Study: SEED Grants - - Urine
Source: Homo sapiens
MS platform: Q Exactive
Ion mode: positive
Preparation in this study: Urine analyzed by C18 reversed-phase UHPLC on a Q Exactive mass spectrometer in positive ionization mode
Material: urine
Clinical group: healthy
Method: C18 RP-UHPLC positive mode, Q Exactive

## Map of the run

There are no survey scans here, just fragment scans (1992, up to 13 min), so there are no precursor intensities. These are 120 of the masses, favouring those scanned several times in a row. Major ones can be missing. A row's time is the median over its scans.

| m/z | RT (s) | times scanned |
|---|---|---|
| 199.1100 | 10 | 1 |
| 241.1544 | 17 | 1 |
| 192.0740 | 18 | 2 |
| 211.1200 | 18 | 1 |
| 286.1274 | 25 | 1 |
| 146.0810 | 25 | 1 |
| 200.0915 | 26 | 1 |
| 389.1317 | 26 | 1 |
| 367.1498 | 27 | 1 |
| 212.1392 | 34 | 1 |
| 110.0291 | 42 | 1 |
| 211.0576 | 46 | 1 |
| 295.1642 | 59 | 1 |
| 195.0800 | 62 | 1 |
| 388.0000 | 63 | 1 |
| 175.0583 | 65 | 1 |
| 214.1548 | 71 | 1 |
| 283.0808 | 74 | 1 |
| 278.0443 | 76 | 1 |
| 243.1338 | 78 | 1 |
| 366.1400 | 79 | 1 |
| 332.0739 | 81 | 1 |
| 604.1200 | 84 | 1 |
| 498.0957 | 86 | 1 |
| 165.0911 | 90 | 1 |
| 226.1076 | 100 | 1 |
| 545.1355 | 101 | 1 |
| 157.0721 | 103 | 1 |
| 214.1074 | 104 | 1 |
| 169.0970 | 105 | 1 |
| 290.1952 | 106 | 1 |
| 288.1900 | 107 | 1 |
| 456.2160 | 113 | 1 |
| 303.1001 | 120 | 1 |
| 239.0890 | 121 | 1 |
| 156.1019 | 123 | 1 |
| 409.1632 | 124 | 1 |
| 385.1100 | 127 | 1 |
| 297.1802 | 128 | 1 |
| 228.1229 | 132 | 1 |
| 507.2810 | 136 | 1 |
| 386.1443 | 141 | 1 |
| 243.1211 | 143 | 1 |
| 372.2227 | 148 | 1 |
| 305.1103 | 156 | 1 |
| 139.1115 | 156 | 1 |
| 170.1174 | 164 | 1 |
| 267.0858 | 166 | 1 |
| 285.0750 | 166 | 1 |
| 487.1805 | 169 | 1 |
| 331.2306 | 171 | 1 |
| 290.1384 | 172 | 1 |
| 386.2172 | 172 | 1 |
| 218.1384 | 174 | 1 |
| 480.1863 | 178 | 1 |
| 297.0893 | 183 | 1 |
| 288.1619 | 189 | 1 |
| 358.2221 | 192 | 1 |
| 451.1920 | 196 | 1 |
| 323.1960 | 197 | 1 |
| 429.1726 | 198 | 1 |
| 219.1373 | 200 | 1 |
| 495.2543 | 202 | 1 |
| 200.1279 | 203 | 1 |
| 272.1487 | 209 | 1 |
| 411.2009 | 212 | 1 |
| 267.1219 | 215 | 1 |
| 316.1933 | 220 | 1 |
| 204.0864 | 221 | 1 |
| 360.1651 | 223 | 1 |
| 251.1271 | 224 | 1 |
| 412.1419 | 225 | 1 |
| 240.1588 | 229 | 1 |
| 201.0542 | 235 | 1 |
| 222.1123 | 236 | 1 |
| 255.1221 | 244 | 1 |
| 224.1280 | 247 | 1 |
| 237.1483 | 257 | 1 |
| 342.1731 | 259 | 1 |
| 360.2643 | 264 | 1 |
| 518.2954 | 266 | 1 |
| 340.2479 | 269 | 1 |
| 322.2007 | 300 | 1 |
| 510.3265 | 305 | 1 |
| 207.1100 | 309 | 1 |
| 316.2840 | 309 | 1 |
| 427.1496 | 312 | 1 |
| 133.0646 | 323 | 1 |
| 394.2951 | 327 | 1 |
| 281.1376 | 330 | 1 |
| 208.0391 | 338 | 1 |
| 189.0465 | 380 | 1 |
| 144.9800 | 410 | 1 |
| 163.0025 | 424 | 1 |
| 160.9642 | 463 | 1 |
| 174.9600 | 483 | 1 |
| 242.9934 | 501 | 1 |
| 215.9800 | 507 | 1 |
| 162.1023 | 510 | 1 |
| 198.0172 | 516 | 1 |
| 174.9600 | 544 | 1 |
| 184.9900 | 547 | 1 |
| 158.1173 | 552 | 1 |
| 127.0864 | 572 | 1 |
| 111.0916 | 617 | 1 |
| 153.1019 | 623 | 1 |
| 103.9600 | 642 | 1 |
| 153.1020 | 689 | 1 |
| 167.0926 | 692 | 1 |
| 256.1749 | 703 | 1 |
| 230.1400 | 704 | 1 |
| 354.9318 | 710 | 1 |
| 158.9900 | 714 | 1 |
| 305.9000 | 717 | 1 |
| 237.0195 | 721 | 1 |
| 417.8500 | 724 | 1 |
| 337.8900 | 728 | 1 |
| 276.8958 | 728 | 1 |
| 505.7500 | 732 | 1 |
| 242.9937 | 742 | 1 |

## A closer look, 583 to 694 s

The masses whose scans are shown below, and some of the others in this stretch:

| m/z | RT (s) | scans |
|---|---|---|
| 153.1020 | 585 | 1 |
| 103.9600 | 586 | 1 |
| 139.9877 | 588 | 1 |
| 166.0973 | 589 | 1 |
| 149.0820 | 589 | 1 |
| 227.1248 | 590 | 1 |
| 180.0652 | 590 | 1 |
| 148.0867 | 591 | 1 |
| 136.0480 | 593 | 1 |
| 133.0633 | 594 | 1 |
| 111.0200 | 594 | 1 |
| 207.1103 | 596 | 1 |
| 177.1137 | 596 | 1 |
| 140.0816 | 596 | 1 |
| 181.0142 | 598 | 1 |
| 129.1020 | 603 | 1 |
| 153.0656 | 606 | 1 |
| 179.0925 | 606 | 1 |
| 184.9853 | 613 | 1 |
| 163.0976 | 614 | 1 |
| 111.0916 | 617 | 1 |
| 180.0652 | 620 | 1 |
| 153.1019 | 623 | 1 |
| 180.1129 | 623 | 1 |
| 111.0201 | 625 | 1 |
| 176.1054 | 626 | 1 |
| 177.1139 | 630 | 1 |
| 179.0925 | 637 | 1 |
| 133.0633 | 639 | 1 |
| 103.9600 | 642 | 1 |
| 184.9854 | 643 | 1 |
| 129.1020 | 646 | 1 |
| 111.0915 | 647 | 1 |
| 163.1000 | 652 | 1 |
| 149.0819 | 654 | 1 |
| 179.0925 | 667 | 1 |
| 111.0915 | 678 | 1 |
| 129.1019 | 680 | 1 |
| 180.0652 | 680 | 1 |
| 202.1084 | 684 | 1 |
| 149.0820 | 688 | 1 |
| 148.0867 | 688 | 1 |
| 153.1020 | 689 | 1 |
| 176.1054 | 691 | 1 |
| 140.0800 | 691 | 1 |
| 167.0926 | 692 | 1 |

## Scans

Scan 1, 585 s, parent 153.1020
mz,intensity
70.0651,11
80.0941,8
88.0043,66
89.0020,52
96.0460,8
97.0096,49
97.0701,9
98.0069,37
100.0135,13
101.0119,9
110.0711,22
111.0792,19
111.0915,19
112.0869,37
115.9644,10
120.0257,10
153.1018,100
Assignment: Precursor loses C2H2O to 111.0915. Low-mass fragments fit 112.0869 C5H10N3+, 111.0915 C6H11N2+, 110.0711 C5H8N3+, 70.0651 C4H8N+. Possible markers: 110.0711 (histidine immonium), 70.0651 (proline immonium).

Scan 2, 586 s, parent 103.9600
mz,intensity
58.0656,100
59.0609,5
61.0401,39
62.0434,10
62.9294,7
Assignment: Not annotated.

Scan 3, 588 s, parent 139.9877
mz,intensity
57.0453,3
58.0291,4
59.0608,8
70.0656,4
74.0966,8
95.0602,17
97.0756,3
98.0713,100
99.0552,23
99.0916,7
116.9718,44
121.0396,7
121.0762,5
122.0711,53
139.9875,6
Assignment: Unknown.

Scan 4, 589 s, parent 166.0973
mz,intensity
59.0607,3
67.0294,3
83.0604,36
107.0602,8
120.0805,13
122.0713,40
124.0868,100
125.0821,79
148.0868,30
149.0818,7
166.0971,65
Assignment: Likely formula C8H11N3O ([M+H]+, ion C8H12N3O+). Estimated probability 0.87.
Ranked candidates for C8H11N3O [M+H]+: N-(2,5-dimethylpyrimidin-4-yl)acetamide, CC(=O)Nc1nc(C)ncc1C (in silico), p=9% | CC(=O)Nc1cnc(C)nc1C (in silico), p=4% | CC(=O)Nc1nc(C)cnc1C (in silico), p=4% | none of these, p=83%
Peak formulas, by exact mass: 83.0604 = C4H7N2+ (C4H5NO lost) | 107.0602 = C6H7N2+ (C2H5NO lost) | 122.0713 = C6H8N3+ (C2H4O lost) | 124.0868 = C6H10N3+ (C2H2O lost) | 148.0868 = C8H10N3+ (H2O lost) | 166.0971 = precursor

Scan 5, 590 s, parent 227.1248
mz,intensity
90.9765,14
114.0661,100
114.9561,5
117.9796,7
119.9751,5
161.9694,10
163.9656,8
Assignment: Likely inorganic or metal-containing ion. Estimated probability 0.80.

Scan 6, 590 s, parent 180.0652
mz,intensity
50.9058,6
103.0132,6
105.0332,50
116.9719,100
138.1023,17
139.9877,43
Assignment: The ion is C9H10NO3+. Some main peaks are unassigned, so the spectrum may be mixed.

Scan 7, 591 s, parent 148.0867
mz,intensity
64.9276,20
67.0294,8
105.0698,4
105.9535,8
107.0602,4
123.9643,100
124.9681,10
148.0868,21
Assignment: Best ion formula, uncertain: C8H10N3+. Some main peaks are unassigned, so the spectrum may be mixed.

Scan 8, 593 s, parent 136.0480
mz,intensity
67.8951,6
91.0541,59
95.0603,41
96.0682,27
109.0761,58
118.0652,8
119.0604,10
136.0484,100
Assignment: No annotation.

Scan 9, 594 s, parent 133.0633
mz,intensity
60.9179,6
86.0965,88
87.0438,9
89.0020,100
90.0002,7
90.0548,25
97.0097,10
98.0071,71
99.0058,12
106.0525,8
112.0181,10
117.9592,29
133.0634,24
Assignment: Unknown.

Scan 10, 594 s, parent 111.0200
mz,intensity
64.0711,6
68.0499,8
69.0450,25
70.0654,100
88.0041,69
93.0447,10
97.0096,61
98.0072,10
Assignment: Unknown.

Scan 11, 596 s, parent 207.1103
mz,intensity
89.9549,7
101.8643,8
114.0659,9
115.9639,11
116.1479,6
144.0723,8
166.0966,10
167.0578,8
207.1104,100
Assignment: Best ion formula, uncertain: C9H16N2NaO2+. Another ion of the same compound would help confirm this.

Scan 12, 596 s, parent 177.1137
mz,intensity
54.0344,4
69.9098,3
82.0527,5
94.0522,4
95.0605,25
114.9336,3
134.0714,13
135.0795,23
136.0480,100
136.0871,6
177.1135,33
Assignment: Best ion formula, uncertain: C9H13N4+.

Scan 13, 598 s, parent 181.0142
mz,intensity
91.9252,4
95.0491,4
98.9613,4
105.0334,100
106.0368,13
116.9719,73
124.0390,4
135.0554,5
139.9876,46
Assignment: Likely inorganic or metal-containing ion. Estimated probability 0.80.

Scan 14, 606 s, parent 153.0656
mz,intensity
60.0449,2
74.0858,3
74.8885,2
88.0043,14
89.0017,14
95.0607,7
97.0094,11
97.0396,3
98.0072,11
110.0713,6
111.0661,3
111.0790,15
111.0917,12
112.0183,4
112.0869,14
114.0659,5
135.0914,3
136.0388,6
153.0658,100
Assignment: The ion is C7H9N2O2+. This scan alone may not settle the call.

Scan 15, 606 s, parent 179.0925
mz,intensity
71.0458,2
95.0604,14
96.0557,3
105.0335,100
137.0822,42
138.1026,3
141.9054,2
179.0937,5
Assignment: Best ion formula, uncertain: C8H11N4O+. Estimated probability 0.82.
Peak formulas, by exact mass: 95.0604 = C5H7N2+ (C3H4N2O lost) | 137.0822 = C6H9N4+ (C2H2O lost) | 179.0937 = precursor

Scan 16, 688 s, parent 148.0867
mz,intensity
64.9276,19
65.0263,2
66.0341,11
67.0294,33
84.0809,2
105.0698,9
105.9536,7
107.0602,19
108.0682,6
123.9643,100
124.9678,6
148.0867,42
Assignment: Best ion formula, uncertain: C8H10N3+. Some main peaks are unassigned, so the spectrum may be mixed.

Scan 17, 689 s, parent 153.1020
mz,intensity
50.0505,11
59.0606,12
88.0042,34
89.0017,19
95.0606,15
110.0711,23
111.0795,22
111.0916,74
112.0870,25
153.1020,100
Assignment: Best ion formula, uncertain: C8H13N2O+. Estimated probability 0.53.
Ranked candidates for C8H12N2O [M+H]+: 5-(1H-imidazol-5-yl)pentan-2-one, CC(=O)CCCc1cnc[nH]1, p=7% | CC(=O)CC(C)c1cnc[nH]1 (in silico), p=5% | none of these, p=88%
Peak formulas, by exact mass: 59.0606 = C2H7N2+ (C6H6O lost) | 95.0606 = C5H7N2+ (C3H6O lost) | 111.0795 = C7H11O+ (CH2N2 lost) | 111.0916 = C6H11N2+ (C2H2O lost) | 153.1020 = precursor

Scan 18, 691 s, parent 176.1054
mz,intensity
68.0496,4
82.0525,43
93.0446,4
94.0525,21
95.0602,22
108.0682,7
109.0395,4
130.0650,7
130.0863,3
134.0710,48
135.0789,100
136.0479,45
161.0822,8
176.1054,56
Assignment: Low-mass fragments fit 161.0822 C8H9N4+, 134.0710 C7H8N3+, 130.0650 C9H8N+.

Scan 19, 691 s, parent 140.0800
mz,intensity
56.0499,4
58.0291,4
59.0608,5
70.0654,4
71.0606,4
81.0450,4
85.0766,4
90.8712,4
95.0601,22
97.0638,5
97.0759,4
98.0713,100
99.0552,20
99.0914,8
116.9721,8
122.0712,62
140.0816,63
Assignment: Likely formula C6H9N3O ([M+H]+, ion C6H10N3O+). Estimated probability 0.88.
Ranked candidates for C6H9N3O [M+H]+: 4-Amino-5-hydroxymethyl-2-methylpyrimidine, Cc1ncc(CO)c(=N)[nH]1, p=22% | none of these, p=78%
Peak formulas, by exact mass: 56.0499 = C3H6N+ (C3H4N2O lost) | 59.0608 = C2H7N2+ (C4H3NO lost) | 70.0654 = C4H8N+ (C2H2N2O lost) | 81.0450 = C4H5N2+ (C2H5NO lost) | 95.0601 = C5H7N2+ (CH3NO lost) | 98.0713 = C4H8N3+ (C2H2O lost) | 99.0552 = C4H7N2O+ (C2H3N lost) | 122.0712 = C6H8N3+ (H2O lost) | 140.0816 = precursor

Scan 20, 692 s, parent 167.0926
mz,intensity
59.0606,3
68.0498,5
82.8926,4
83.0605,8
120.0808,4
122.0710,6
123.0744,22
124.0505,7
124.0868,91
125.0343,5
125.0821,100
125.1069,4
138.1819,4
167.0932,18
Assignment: Likely formula C7H10N4O ([M+H]+, ion C7H11N4O+). Estimated probability 0.88.
Ranked candidates for C7H10N4O [M+H]+: N-(2-amino-6-methylpyrimidin-4-yl)acetamide, CC(=O)Nc1cc(C)nc(N)n1, p=29% | CC(=O)Nc1nc(C)nc(C)n1 (in silico), p=5% | none of these, p=66%
Peak formulas, by exact mass: 68.0498 = C4H6N+ (C3H5N3O lost) | 83.0605 = C4H7N2+ (C3H4N2O lost) | 122.0710 = C6H8N3+ (CH3NO lost) | 124.0505 = C5H6N3O+ (C2H5N lost) | 124.0868 = C6H10N3+ (HNCO lost) | 125.0821 = C5H9N4+ (C2H2O lost) | 167.0932 = precursor

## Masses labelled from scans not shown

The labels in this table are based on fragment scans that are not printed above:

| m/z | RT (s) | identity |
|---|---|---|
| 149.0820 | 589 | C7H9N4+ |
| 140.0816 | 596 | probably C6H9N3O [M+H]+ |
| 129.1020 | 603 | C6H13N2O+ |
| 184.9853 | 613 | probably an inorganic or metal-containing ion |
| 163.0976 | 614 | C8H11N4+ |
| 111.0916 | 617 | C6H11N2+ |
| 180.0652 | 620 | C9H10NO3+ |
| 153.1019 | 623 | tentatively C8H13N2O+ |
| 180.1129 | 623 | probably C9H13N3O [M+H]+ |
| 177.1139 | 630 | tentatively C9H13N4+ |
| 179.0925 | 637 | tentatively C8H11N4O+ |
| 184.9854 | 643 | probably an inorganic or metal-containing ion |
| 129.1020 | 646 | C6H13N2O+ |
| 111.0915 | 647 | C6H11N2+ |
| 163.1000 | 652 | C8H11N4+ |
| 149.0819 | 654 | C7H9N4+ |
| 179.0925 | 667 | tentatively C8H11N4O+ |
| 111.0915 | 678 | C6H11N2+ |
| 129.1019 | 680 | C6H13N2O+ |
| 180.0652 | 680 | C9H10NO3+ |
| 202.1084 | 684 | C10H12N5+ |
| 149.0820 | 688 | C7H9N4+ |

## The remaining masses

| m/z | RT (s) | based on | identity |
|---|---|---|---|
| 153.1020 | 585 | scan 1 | unknown |
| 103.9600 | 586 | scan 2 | unknown |
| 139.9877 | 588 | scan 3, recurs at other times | unknown (perhaps background, or a peak's tail) |
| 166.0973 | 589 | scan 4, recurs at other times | probably C8H11N3O [M+H]+ (perhaps background, or a peak's tail) |
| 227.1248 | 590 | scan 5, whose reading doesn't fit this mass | unknown |
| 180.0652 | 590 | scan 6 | probably C9H10NO3+ (the spectrum may be mixed) |
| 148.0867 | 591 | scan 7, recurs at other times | tentatively C8H10N3+ (the spectrum may be mixed) (perhaps background, or a peak's tail) |
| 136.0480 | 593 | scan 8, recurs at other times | unknown (perhaps background, or a peak's tail) |
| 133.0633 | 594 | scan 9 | unknown |
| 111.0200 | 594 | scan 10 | unknown |
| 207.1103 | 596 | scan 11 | tentatively C9H16N2NaO2+ |
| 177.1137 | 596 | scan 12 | tentatively C9H13N4+ |
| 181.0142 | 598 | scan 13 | probably an inorganic or metal-containing ion |
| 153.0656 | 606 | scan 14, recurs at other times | probably C7H9N2O2+ (perhaps background, or a peak's tail) |
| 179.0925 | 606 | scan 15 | tentatively C8H11N4O+ |
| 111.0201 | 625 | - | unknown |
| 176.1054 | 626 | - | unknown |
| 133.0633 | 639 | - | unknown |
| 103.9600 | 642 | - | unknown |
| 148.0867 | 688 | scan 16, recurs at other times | tentatively C8H10N3+ (the spectrum may be mixed) (perhaps background, or a peak's tail) |
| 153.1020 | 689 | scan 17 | tentatively C8H13N2O+ |
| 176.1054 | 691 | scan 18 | unknown |
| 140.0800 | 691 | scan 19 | probably C6H9N3O [M+H]+ |
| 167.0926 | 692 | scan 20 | probably C7H10N4O [M+H]+ |